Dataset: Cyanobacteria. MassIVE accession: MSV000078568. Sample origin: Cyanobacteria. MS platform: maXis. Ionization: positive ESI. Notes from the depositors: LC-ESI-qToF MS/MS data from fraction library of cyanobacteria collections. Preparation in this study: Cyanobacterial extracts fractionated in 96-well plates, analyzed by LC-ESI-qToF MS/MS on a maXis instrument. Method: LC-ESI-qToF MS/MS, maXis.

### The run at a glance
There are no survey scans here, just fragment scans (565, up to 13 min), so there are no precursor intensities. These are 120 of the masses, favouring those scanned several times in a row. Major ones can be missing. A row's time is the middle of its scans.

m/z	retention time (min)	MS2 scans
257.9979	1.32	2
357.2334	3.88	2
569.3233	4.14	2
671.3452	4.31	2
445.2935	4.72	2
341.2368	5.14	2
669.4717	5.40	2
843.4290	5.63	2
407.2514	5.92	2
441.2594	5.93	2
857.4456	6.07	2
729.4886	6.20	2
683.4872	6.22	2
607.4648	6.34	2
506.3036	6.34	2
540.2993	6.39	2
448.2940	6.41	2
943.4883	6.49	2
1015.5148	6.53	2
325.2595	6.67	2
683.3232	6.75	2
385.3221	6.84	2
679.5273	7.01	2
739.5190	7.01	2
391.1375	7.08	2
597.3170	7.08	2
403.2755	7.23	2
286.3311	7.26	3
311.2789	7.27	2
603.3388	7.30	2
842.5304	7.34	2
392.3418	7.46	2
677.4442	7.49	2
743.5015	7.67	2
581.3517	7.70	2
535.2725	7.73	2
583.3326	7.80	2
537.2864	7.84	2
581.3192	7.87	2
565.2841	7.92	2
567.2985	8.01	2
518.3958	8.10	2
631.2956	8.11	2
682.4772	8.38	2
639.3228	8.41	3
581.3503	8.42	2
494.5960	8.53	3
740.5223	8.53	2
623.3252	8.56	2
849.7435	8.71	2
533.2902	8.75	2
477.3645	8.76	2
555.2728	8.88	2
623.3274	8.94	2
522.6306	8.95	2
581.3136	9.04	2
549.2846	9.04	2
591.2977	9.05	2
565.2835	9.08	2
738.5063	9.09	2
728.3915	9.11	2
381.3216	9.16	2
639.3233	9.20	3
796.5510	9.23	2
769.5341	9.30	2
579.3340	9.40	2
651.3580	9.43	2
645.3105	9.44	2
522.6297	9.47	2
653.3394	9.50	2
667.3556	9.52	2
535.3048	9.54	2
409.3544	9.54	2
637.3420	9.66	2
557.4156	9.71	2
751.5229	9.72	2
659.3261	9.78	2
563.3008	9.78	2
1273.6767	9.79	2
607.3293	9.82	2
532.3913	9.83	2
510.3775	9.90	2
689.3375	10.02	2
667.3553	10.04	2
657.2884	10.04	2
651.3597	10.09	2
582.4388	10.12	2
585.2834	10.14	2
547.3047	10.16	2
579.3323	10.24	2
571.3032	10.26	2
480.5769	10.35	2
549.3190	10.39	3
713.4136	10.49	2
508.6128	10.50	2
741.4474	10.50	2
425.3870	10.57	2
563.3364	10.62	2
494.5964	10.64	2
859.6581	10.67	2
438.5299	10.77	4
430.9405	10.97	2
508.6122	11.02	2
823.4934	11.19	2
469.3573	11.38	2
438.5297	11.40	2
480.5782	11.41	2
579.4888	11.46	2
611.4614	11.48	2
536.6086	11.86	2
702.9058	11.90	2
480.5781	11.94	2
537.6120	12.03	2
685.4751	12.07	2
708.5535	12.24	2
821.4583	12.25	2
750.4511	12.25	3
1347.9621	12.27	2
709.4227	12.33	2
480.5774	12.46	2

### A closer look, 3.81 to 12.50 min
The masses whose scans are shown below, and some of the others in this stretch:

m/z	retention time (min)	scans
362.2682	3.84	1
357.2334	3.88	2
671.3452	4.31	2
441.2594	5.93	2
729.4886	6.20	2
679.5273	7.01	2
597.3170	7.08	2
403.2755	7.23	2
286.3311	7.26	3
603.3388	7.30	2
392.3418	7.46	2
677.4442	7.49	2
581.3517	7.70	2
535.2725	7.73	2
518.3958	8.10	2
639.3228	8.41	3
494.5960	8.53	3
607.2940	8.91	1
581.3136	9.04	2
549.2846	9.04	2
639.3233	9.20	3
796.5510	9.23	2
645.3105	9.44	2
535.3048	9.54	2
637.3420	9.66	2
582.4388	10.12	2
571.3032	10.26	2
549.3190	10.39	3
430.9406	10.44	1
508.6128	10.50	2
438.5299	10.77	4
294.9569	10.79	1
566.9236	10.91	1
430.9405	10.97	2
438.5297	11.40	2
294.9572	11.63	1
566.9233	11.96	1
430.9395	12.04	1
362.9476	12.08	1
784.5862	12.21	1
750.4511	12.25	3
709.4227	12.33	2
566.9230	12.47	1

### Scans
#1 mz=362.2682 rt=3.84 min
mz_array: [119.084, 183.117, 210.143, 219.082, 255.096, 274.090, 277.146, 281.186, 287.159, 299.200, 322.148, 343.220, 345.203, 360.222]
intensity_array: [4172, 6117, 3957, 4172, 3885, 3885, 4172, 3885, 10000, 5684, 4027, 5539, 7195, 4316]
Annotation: Tentative composition C22H36NO3+.

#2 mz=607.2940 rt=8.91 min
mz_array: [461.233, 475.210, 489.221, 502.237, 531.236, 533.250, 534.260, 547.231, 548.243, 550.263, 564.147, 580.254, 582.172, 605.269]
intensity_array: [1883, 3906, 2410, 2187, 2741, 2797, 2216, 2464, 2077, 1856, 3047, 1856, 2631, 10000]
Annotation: Tentative composition C36H39N4O5+. Another ion of the same compound would help confirm this.
Peaks:
- 461.233: C30H29N4O+ (loss of C6H10O4)
- 475.210: C30H27N4O2+ (loss of C6H12O3)
- 489.221: C32H29N2O3+ (loss of C4H10N2O2)
- 531.236: C33H31N4O3+ (loss of C3H8O2)
- 533.250: C33H33N4O3+ (loss of C3H6O2)
- 534.260: C35H36NO4+ (loss of CH3N3O)
- 547.231: C33H31N4O4+ (loss of C3H8O)
- 548.243: C35H34NO5+ (loss of CH5N3)

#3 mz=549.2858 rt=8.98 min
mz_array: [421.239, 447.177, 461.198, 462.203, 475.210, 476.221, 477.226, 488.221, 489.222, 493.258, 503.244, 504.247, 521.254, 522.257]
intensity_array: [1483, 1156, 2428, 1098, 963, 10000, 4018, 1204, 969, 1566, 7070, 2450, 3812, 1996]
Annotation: Tentative composition C34H37N4O3+.
Ranked candidates for C34H36N4O3 [M+H]+:
- CN(c1ccc(O)cc1)c1ccc(C(=C2CCC2)c2cc(C(N)=O)cc(N(CCCCO)c3ccccc3)c2)nc1: 0.39
- something else: 0.61
Peaks:
- 421.239: C28H29N4+ (loss of C6H8O3)
- 447.177: C28H23N4O2+ (loss of C6H14O)
- 461.198: C29H25N4O2+ (loss of C5H12O)
- 475.210: C30H27N4O2+ (loss of C4H10O)
- 476.221: C32H30NO3+ (loss of C2H7N3)
- 488.221: C33H30NO3+ (loss of CH7N3)
- 493.258: C31H33N4O2+ (loss of C3H4O)
- 503.244: C32H31N4O2+ (loss of C2H6O)
- 521.254: C32H33N4O3+ (loss of C2H4)

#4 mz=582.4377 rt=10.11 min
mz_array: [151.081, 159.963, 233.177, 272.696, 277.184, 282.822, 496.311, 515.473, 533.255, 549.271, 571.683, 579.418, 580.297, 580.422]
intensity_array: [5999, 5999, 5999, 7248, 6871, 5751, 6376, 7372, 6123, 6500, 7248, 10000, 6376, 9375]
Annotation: Tentative composition C33H60NO7+.

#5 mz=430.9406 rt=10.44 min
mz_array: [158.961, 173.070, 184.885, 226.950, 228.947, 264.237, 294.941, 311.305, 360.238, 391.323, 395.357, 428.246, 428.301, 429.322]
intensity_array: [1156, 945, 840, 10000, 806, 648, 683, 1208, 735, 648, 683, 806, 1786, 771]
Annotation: Reads as inorganic or metal-containing ion. A better scan would help confirm this.

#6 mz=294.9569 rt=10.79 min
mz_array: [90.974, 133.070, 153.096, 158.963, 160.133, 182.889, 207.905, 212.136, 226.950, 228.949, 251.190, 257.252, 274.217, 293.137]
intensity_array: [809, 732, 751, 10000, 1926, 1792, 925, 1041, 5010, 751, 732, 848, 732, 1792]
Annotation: Reads as inorganic or metal-containing ion.

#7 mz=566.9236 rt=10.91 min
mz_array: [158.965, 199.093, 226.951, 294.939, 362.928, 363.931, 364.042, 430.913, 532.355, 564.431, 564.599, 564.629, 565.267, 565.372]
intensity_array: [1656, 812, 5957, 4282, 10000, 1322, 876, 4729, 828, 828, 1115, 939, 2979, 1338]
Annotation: Reads as inorganic or metal-containing ion. A better scan would help confirm this.

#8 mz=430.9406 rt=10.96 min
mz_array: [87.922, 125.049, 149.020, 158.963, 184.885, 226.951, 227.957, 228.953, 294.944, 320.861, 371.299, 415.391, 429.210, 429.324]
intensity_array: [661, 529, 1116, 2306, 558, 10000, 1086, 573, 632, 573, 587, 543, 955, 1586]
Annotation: Reads as inorganic or metal-containing ion.

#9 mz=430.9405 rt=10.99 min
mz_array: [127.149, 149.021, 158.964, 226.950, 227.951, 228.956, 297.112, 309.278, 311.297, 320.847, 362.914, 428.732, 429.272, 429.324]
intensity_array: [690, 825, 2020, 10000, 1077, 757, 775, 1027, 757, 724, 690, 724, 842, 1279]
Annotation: Reads as inorganic or metal-containing ion. A better scan would help confirm this.

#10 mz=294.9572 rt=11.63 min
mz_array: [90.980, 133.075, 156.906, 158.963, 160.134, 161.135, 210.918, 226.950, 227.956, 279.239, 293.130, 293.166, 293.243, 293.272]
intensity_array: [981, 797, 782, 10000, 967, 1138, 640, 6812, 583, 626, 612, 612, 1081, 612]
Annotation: Reads as inorganic or metal-containing ion.

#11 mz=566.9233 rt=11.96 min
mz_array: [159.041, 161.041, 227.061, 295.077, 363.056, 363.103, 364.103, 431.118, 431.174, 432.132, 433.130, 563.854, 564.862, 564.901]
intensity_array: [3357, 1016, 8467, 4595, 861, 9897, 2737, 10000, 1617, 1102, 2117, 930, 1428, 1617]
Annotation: Reads as inorganic or metal-containing ion. A better scan would help confirm this.

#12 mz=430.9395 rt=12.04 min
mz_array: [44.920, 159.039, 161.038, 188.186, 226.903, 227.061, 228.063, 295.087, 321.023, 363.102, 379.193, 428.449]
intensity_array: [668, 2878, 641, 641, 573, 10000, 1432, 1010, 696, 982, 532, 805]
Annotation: Reads as inorganic or metal-containing ion. A better scan would help confirm this.

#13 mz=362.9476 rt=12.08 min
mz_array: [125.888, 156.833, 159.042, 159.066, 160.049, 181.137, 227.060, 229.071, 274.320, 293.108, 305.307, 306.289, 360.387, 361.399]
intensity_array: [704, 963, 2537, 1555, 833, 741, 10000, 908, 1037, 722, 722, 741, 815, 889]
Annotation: Reads as inorganic or metal-containing ion. A better scan would help confirm this.

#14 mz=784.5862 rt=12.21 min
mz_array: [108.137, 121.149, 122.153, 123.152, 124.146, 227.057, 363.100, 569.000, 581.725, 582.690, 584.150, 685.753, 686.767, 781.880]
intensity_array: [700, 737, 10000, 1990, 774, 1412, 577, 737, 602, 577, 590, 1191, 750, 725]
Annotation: Tentative composition C44H83NO8P+. Some main peaks are unassigned, so the spectrum may be mixed.

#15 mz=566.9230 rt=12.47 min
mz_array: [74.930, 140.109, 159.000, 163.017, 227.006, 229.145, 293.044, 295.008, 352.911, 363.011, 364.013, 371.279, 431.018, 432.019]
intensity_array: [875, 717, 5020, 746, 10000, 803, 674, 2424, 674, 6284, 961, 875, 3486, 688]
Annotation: Reads as inorganic or metal-containing ion. A better scan would help confirm this.

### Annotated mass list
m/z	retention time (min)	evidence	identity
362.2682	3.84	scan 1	tentatively C22H36NO3+
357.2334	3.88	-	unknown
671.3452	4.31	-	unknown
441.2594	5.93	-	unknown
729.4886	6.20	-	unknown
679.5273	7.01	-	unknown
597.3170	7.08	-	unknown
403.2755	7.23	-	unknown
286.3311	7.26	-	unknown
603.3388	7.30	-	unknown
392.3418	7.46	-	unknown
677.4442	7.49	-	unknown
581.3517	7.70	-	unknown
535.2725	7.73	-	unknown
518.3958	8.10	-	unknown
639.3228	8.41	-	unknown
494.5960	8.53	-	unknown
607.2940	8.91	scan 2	tentatively C36H39N4O5+
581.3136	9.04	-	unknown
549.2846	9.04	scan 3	tentatively C34H37N4O3+
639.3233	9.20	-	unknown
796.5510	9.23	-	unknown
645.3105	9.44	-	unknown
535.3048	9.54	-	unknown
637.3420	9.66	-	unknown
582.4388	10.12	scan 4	tentatively C33H60NO7+
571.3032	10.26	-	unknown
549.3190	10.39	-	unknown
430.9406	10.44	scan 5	probably an inorganic or metal-containing ion
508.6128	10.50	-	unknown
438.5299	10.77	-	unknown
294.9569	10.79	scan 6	probably an inorganic or metal-containing ion
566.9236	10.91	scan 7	probably an inorganic or metal-containing ion
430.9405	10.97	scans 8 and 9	probably an inorganic or metal-containing ion
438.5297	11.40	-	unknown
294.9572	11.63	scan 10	probably an inorganic or metal-containing ion
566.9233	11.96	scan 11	probably an inorganic or metal-containing ion
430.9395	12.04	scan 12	probably an inorganic or metal-containing ion
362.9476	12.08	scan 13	probably an inorganic or metal-containing ion
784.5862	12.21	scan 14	tentatively C44H83NO8P+ (the spectrum may be mixed)
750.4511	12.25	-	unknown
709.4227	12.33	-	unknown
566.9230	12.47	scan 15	probably an inorganic or metal-containing ion